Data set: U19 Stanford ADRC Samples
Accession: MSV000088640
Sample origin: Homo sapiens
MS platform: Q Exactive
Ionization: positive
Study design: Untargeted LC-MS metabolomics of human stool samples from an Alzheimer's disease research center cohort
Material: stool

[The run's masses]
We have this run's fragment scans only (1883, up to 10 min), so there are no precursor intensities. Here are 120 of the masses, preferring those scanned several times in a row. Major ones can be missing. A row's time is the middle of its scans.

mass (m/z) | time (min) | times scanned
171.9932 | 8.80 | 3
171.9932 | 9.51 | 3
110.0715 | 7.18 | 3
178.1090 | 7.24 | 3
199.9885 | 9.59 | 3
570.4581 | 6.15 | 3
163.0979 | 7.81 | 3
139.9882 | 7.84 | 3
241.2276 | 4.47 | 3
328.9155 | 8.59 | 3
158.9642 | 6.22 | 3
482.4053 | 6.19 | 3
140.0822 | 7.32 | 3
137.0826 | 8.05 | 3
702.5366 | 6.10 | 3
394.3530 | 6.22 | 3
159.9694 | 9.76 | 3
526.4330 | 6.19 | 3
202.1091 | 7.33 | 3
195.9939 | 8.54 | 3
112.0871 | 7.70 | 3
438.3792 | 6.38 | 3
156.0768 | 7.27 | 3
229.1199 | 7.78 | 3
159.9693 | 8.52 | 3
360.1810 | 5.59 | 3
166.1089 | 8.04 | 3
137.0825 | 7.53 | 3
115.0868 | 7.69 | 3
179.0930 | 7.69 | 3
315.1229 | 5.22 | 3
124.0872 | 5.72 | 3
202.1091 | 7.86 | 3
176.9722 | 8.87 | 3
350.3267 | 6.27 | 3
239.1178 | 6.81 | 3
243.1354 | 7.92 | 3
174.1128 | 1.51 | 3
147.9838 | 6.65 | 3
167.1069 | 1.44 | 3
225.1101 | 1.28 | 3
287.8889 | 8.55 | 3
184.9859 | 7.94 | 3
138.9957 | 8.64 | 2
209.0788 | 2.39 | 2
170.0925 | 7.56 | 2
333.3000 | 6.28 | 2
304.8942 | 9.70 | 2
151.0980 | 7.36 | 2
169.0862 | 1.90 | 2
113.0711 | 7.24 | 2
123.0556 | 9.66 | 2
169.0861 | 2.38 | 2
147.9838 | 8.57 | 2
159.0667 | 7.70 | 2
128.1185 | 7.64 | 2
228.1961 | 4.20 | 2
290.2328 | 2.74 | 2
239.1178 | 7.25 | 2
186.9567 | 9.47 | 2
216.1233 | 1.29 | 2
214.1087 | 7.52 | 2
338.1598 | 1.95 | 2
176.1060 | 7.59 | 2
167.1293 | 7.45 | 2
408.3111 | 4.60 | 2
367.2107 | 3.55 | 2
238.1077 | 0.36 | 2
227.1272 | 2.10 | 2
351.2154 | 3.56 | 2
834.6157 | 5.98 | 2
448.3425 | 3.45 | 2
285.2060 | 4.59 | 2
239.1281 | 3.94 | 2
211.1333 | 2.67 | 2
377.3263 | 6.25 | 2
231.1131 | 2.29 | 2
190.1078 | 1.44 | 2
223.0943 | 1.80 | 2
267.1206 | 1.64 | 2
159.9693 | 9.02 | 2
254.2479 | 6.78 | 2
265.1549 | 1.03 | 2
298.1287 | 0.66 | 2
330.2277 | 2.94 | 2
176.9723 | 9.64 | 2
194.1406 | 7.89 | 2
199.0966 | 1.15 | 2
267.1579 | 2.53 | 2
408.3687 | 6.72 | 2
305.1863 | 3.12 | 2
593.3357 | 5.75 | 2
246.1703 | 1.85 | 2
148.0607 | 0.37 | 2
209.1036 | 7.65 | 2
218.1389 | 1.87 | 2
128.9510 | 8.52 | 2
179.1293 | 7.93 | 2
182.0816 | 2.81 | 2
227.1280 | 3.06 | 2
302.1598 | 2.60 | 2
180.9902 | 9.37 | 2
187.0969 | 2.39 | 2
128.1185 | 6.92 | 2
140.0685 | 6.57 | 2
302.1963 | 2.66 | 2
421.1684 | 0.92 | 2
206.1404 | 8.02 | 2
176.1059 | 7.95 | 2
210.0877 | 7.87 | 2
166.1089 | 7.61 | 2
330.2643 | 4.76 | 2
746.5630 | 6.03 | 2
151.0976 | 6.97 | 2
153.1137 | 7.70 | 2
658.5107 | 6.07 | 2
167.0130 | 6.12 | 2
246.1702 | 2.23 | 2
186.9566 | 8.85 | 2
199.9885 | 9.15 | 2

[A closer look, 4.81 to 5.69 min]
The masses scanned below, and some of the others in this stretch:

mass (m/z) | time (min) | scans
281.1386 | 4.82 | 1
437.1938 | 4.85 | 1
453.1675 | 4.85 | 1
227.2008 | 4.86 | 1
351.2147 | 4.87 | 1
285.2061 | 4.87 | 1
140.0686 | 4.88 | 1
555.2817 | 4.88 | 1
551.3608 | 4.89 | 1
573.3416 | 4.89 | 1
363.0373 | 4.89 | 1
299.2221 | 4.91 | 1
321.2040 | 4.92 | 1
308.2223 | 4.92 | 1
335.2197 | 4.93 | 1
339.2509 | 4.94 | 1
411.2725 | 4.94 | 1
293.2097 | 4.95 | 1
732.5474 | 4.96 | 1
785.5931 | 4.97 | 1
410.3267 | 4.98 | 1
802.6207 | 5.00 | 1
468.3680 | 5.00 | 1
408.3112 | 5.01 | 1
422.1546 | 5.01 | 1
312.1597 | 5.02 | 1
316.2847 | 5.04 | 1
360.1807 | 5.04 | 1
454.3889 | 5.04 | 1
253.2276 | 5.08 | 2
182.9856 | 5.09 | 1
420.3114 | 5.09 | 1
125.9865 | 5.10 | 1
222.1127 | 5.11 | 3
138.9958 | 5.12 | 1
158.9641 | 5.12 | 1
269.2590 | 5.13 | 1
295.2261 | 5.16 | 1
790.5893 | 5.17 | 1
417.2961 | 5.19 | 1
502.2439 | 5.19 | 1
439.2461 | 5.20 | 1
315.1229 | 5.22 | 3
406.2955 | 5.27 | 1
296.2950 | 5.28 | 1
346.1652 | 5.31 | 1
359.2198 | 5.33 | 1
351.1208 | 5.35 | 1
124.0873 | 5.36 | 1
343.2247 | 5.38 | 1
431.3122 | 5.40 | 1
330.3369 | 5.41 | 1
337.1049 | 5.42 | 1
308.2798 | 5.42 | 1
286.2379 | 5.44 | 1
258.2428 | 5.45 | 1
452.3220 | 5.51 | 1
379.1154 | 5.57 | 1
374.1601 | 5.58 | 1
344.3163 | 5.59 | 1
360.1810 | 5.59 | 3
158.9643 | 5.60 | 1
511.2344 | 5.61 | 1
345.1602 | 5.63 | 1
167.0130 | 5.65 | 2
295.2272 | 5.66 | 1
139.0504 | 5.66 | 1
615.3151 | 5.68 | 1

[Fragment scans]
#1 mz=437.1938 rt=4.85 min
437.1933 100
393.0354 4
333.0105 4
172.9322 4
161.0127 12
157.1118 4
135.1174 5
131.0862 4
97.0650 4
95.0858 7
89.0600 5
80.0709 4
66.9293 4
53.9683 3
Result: Ion formula probably C24H30NaO6+.

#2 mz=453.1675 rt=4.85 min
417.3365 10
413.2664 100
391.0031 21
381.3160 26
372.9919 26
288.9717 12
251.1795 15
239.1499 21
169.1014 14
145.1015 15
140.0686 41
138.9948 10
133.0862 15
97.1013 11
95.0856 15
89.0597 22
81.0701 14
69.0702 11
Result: Ion formula probably C24H30KO6+. Much of the strong signal is not assigned to this ion.

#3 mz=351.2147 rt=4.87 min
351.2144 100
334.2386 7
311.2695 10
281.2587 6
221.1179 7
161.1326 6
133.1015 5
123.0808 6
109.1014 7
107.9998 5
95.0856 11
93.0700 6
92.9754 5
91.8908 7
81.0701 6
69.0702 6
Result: Ion formula probably C18H32NaO5+. This ion alone may not settle the call. (p = 0.60).
Peak assignments:
69.0702 C5H9+
81.0701 C6H9+
93.0700 C7H9+
95.0856 C7H11+
109.1014 C8H13+
123.0808 C8H11O+
133.1015 C10H13+
161.1326 C12H17+
351.2144 precursor

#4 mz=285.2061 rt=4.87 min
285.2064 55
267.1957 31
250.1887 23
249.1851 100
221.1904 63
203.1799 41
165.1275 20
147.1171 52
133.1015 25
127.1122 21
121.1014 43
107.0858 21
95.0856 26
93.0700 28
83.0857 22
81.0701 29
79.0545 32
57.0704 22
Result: Ion formula C16H29O4+; adduct and structure open. (p = 1.00).
Peak assignments:
57.0704 C4H9+
79.0545 C6H7+
81.0701 C6H9+
83.0857 C6H11+
93.0700 C7H9+
95.0856 C7H11+
107.0858 C8H11+
121.1014 C9H13+
127.1122 C8H15O+
133.1015 C10H13+
147.1171 C11H15+
165.1275 C11H17O+
203.1799 C15H23+
221.1904 C15H25O+ loss of CH2O2 + H2O
249.1851 C16H25O2+ loss of 2 H2O
267.1957 C16H27O3+ loss of H2O
285.2064 precursor

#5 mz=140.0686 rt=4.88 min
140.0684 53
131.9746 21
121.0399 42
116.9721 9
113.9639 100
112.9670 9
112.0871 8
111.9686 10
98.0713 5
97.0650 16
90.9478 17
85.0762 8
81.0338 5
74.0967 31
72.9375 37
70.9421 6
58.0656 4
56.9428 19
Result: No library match. No confident formula.

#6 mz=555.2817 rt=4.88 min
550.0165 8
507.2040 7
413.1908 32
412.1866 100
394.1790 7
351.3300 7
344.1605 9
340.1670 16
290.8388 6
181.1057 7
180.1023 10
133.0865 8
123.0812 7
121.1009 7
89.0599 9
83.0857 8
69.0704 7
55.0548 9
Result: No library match. No confident formula. Small ions: 133.0865 C6H13O3+, 123.0812 C8H11O+, 121.1009 C9H13+, 89.0599 C4H9O2+, 83.0857 C6H11+, 69.0704 C5H9+, 55.0548 C4H7+.

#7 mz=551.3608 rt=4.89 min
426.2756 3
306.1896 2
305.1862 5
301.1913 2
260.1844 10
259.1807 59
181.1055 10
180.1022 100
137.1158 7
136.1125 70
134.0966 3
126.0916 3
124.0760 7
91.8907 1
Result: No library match. No confident formula. Small ions: 136.1125 C9H14N+, 124.0760 C7H10NO+.

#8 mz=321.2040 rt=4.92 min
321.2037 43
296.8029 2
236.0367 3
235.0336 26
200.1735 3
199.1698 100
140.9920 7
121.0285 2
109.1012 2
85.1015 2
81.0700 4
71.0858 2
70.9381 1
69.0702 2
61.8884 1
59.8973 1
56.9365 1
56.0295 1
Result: Ion formula probably C17H30NaO4+. This ion alone may not settle the call. (p = 0.83).
Peak assignments:
199.1698 C12H23O2+
321.2037 precursor

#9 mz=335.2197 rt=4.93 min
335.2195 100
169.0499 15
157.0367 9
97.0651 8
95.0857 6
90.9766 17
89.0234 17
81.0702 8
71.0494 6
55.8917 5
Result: Ion formula probably C18H32NaO4+. A better scan would help confirm this.

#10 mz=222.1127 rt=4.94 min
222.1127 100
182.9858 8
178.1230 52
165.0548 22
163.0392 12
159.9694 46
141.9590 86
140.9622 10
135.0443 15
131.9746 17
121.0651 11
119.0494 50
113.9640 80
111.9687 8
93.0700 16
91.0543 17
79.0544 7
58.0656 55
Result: Ion formula probably C12H16NO3+. (p = 0.85).
Peak assignments:
58.0656 C3H8N+
79.0544 C6H7+
91.0543 C7H7+
93.0700 C7H9+
119.0494 C8H7O+
121.0651 C8H9O+
135.0443 C8H7O2+ loss of C4H9NO
163.0392 C9H7O3+ loss of C3H9N
165.0548 C9H9O3+ loss of C3H7N
178.1230 C11H16NO+ loss of CO2
222.1127 precursor

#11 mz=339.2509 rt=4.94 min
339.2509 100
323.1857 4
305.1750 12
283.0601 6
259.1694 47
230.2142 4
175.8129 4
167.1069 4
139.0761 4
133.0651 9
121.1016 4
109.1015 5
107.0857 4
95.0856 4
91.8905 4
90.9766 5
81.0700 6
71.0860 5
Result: Ion formula probably C18H36NaO4+. A better scan would help confirm this.

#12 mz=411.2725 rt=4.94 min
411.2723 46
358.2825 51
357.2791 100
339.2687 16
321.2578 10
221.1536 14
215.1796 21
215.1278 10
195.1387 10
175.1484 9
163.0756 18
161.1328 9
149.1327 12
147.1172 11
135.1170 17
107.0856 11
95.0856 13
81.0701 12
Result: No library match. No confident formula. Small ions: 161.1328 C12H17+, 149.1327 C11H17+, 147.1172 C11H15+, 135.1170 C10H15+, 107.0856 C8H11+, 95.0856 C7H11+, 81.0701 C6H9+.

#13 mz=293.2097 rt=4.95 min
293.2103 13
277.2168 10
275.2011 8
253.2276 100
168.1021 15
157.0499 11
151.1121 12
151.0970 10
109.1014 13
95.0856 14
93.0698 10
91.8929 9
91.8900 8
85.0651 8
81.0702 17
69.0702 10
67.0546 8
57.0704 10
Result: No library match. No confident formula. Small ions: 151.1121 C10H15O+, 109.1014 C8H13+, 95.0856 C7H11+, 93.0698 C7H9+, 85.0651 C5H9O+, 81.0702 C6H9+, 69.0702 C5H9+, 67.0546 C5H7+, 57.0704 C4H9+.

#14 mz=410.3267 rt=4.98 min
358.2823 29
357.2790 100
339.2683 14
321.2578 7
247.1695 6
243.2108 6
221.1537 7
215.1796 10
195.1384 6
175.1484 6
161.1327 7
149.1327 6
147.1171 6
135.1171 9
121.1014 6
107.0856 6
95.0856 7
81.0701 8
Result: Deoxycholic acid, C24H40O4, [M+NH4]+, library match (level 2). SMILES C1C(O)CCC2(C)C1CCC1C2CC(O)C2(C)C(C(C)CCC(=O)O)CCC12 The spectrum does not separate it from ChenoDeoxyCholic acid (CC(CCC(=O)O)C1CCC2C3C(O)CC4CC(O)CCC4(C)C3CCC12C). Class: Lipids and lipid-like molecules / Steroids and steroid derivatives.
Peak assignments:
81.0701 C6H9+
95.0856 C7H11+
107.0856 C8H11+
121.1014 C9H13+
135.1171 C10H15+
147.1171 C11H15+
149.1327 C11H17+
161.1327 C12H17+
175.1484 C13H19+
195.1384 C12H19O2+
215.1796 C16H23+
221.1537 C14H21O2+
321.2578 C24H33+
339.2683 C24H35O+
357.2790 C24H37O2+ loss of 2 H2O + NH3

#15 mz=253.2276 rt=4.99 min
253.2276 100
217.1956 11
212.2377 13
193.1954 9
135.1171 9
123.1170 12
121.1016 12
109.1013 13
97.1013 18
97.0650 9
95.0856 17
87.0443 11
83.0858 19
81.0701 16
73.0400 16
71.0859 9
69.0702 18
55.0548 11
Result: Ion formula C15H29N2O+; adduct and structure open. A better scan would help confirm this. (p = 0.94).
Peak assignments:
55.0548 C4H7+
69.0702 C5H9+
71.0859 C5H11+
73.0400 C2H5N2O+
81.0701 C6H9+
83.0858 C6H11+
95.0856 C7H11+
97.0650 C6H9O+
97.1013 C7H13+
109.1013 C8H13+
121.1016 C9H13+
123.1170 C9H15+
135.1171 C10H15+
193.1954 C14H25+ loss of CH4N2O
253.2276 precursor

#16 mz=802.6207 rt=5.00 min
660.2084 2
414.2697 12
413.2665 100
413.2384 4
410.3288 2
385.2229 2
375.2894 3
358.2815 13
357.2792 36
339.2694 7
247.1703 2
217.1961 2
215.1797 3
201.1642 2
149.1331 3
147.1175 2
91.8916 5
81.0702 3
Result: Elutes with scan 14, and together they fit one molecule, C24H40O4, as [M+NH4]+ there and [2M+NH4]+ here. That would make the ion C48H84NO8+.

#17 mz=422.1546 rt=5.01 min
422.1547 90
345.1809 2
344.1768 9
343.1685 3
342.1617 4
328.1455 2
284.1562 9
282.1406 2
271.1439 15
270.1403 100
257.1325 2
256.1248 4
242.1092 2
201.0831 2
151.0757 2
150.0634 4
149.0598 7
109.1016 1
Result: Tentatively CC(C)c1nc(N(C)S(C)(=O)=O)nc(-c2ccc(F)cc2)c1C=CC1OCCO1 or a related isomer (C20H24FN3O4S, [M+H]+). (p = 0.52).
Peak assignments:
149.0598 C9H9O2+
256.1248 C15H15FN3+
270.1403 C16H17FN3+
284.1562 C17H19FN3+
344.1768 C19H23FN3O2+ loss of CH2O2S
422.1547 precursor

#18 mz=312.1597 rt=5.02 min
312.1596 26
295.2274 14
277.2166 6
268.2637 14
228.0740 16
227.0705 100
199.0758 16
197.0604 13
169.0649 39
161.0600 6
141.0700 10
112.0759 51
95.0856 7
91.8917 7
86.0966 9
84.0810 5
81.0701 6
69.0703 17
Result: [M+H]+ of C19H21NO3; best candidate, uncertain: Piperettine, O=C(C=CC=CC=Cc1ccc2c(c1)OCO2)N1CCCCC1. (p = 0.55). Class: Benzodioxoles.
Chance of each structure for C19H21NO3 [M+H]+:
Piperettine, O=C(C=CC=CC=Cc1ccc2c(c1)OCO2)N1CCCCC1 0.55
something else 0.45
Peak assignments:
69.0703 C5H9+
81.0701 C6H9+
84.0810 C5H10N+
86.0966 C5H12N+
95.0856 C7H11+
112.0759 C6H10NO+
141.0700 C11H9+
161.0600 C10H9O2+
169.0649 C12H9O+
197.0604 C13H9O2+
199.0758 C13H11O2+
227.0705 C14H11O3+ loss of C5H11N
312.1596 precursor

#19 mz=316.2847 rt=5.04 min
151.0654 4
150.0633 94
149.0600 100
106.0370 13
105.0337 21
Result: Ion formula C18H38NO3+; adduct and structure open. A better scan would help confirm this.

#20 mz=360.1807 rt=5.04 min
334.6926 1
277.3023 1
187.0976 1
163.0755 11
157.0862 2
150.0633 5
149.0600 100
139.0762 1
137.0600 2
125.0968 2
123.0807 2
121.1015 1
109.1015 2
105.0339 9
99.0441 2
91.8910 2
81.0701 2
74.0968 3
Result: Ion formula probably C20H26NO5+. (p = 0.53).
Peak assignments:
105.0339 C7H5O+
149.0600 C9H9O2+
163.0755 C10H11O2+

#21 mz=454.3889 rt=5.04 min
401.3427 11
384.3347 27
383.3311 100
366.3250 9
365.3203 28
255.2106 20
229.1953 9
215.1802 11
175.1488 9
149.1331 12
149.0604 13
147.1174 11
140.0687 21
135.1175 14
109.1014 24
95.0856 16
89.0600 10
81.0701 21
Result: Likely formula C27H48O4 ([M+NH4]+, ion C27H52NO4+). (p = 0.95). Class: Steroids and steroid derivatives.
Chance of each structure for C27H48O4 [M+NH4]+:
Cholestane-3,7,12,25-tetrol, CC(CCCC(C)(C)O)C1CCC2C3C(O)CC4CC(O)CCC4(C)C3CC(O)C12C 0.11
5beta-cholestane-3alpha,7alpha,12alpha,26-tetrol, CC(CO)CCCC(C)C1CCC2C3C(O)CC4CC(O)CCC4(C)C3CC(O)C12C 0.08
5beta-cholestane-3alpha,7alpha,12alpha,24-tetrol, CC(C)C(O)CCC(C)C1CCC2C3C(O)CC4CC(O)CCC4(C)C3CC(O)C12C 0.05
5beta-Cholestane-3alpha,7alpha,12alpha,23-tetrol, CC(C)CC(O)CC(C)C1CCC2C3C(O)CC4CC(O)CCC4(C)C3CC(O)C12C 0.03
something else 0.73
Peak assignments:
81.0701 C6H9+
95.0856 C7H11+
109.1014 C8H13+
135.1175 C10H15+
147.1174 C11H15+
149.0604 C9H9O2+
149.1331 C11H17+
175.1488 C13H19+
215.1802 C16H23+
229.1953 C17H25+
365.3203 C27H41+
383.3311 C27H43O+
401.3427 C27H45O2+ loss of 2 H2O + NH3

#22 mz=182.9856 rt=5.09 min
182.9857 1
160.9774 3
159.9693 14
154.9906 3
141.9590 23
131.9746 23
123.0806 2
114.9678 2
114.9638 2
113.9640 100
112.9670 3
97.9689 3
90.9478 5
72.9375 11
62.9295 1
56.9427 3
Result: Reads as inorganic or metal-containing ion. (p = 0.80)

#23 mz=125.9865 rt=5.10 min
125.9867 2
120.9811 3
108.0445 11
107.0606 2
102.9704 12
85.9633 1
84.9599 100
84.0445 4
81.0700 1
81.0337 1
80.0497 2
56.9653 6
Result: Probably not a sample metabolite as such: calcium adduct ion, CaC3H4NO2+. (p = 0.65)

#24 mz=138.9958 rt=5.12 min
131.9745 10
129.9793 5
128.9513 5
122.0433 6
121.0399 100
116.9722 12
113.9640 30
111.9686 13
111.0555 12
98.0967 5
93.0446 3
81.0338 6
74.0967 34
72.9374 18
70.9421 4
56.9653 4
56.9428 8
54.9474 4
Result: Reads as inorganic or metal-containing ion. (p = 0.80)

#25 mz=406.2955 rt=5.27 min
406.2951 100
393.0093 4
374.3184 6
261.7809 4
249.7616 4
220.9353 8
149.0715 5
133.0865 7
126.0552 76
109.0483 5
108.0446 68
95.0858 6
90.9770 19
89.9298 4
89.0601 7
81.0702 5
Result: Likely formula C24H39NO4 ([M+H]+, ion C24H40NO4+). (p = 0.85).
Peak assignments:
81.0702 C6H9+
95.0858 C7H11+
108.0446 C6H6NO+
126.0552 C6H8NO2+
406.2951 precursor

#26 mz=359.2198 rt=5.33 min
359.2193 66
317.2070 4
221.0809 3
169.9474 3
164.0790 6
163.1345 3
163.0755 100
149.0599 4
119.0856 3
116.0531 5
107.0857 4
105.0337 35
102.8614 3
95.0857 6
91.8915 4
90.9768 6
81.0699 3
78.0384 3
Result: Ion formula probably C20H32NaO4+. A better scan would help confirm this. (p = 0.80).
Peak assignments:
95.0857 C7H11+
105.0337 C7H5O+
107.0857 C8H11+
149.0599 C9H9O2+
163.0755 C10H11O2+
359.2193 precursor

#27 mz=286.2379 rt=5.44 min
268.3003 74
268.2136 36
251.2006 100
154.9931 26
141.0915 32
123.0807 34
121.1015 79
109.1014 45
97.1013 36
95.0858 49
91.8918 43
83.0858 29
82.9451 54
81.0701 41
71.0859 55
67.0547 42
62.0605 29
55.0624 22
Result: Ion formula probably C16H32NO3+. (p = 0.81).
Peak assignments:
62.0605 C2H8NO+
67.0547 C5H7+
71.0859 C5H11+
81.0701 C6H9+
83.0858 C6H11+
95.0858 C7H11+
97.1013 C7H13+
109.1014 C8H13+
121.1015 C9H13+
123.0807 C8H11O+
141.0915 C8H13O2+
251.2006 C16H27O2+ loss of H2O + NH3

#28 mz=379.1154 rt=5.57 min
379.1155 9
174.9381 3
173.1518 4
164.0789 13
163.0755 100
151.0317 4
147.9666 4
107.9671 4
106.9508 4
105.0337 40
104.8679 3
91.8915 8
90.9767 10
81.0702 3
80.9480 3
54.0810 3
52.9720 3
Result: Ion formula probably C20H20NaO6+. This ion alone may not settle the call. (p = 0.79).
Peak assignments:
105.0337 C7H5O+
163.0755 C10H11O2+
379.1155 precursor

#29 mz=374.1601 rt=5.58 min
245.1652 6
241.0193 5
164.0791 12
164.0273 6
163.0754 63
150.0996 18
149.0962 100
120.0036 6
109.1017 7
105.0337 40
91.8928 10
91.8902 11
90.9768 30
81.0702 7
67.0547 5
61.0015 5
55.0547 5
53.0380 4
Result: Likely formula C20H20O6 ([M+NH4]+, ion C20H24NO6+). (p = 0.87).
Peak assignments:
53.0380 C4H5+
55.0547 C4H7+
67.0547 C5H7+
81.0702 C6H9+
105.0337 C7H5O+
109.1017 C8H13+
149.0962 C10H13O+
163.0754 C10H11O2+

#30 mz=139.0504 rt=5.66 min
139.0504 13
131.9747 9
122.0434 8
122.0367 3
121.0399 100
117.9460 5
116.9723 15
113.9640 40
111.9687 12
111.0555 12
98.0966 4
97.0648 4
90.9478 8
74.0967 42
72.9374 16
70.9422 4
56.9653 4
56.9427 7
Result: [M+H]+ of C6H6N2O2; best candidate, uncertain: Urocanic acid, O=C(O)C=Cc1cnc[nH]1.

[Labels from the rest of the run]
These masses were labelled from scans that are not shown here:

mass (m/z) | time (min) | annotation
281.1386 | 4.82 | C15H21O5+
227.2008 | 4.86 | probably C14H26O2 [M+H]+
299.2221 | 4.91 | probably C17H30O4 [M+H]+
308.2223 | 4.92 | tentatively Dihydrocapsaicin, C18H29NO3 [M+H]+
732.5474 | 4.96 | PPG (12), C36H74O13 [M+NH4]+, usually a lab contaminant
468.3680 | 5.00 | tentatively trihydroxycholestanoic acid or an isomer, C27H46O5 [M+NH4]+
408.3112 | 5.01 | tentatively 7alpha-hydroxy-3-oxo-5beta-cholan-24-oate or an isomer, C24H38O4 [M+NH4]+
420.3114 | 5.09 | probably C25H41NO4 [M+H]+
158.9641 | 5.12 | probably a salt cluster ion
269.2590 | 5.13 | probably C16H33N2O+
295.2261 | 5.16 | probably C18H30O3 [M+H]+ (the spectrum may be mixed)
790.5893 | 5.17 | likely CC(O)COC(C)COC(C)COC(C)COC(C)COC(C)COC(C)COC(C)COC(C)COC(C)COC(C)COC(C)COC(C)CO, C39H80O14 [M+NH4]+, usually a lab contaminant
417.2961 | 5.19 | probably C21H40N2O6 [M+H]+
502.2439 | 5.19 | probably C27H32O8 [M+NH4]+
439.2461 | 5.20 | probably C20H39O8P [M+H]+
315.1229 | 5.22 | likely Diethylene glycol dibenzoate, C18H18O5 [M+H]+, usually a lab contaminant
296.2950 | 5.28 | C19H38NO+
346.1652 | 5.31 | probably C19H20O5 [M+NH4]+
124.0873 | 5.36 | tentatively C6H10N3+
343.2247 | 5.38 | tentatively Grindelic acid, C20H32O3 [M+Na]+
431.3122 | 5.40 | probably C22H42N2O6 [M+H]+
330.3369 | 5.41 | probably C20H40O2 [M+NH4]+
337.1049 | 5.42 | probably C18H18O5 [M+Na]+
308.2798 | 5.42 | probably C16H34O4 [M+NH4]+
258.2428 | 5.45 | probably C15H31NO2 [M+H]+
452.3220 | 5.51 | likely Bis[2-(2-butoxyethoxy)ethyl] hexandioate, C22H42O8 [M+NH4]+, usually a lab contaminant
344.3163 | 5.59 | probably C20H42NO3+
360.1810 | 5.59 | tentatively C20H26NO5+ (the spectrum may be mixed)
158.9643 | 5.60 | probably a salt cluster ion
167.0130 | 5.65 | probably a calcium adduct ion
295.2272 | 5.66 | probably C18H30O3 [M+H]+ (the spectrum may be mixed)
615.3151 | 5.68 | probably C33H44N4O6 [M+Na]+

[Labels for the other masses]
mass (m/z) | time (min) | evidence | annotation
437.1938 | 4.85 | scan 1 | tentatively C24H30NaO6+
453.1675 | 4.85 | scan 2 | tentatively C24H30KO6+ (the spectrum may be mixed)
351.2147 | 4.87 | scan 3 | tentatively C18H32NaO5+
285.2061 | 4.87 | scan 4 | C16H29O4+
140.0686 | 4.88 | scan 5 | unknown
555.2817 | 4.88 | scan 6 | unknown
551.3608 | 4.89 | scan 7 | unknown
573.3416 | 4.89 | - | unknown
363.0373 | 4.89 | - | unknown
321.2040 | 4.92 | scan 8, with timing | probably [M+Na]+ of the molecule that gives 299.2221 (C17H30O4)
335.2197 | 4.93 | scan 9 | tentatively C18H32NaO4+
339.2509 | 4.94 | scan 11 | tentatively C18H36NaO4+
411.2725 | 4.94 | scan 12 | unknown
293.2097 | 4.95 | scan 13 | unknown
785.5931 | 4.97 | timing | probably [2M+H]+ of the molecule that gives 410.3267 (putatively Deoxycholic acid or an isomer)
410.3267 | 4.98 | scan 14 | putatively Deoxycholic acid or an isomer, C24H40O4 [M+NH4]+
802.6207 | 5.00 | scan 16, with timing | probably [2M+NH4]+ of the molecule that gives 410.3267 (putatively Deoxycholic acid or an isomer)
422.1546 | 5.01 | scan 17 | tentatively CC(C)c1nc(N(C)S(C)(=O)=O)nc(-c2ccc(F)cc2)c1C=CC1OCCO1 or an isomer, C20H24FN3O4S [M+H]+
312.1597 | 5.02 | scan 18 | tentatively Piperettine, C19H21NO3 [M+H]+
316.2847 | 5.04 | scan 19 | probably C18H38NO3+
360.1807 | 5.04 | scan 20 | tentatively C20H26NO5+
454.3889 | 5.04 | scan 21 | probably C27H48O4 [M+NH4]+
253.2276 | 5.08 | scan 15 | probably C15H29N2O+
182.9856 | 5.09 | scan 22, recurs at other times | probably an inorganic or metal-containing ion (perhaps background, or a peak's tail)
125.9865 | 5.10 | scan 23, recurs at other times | probably a calcium adduct ion (perhaps background, or a peak's tail)
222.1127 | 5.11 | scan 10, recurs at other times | tentatively C12H16NO3+ (perhaps background, or a peak's tail)
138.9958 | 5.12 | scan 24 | probably an inorganic or metal-containing ion
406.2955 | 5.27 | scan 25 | probably C24H39NO4 [M+H]+
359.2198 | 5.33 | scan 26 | tentatively C20H32NaO4+
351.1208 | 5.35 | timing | probably [M+Na]+ of the molecule that gives 346.1652 (C19H20O5)
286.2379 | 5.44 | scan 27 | tentatively C16H32NO3+
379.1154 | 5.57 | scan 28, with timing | probably [M+Na]+ of the molecule that gives 374.1601 (C20H20O6)
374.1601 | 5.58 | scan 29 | probably C20H20O6 [M+NH4]+
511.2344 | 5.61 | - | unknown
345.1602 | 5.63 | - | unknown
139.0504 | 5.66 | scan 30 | tentatively Urocanic acid, C6H6N2O2 [M+H]+

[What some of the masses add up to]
- At 4.91 min, 2 masses probably come from one molecule, C17H30O4: 299.2221 [M+H]+ and 321.2040 [M+Na]+.
- At 4.98 min, 3 masses probably come from one molecule, putatively Deoxycholic acid or an isomer (C24H40O4): 410.3267 [M+NH4]+, 785.5931 [2M+H]+ and 802.6207 [2M+NH4]+.
- At 5.31 min, 2 masses probably come from one molecule, C19H20O5: 346.1652 [M+NH4]+ and 351.1208 [M+Na]+.
- At 5.58 min, 2 masses probably come from one molecule, C20H20O6: 374.1601 [M+NH4]+ and 379.1154 [M+Na]+.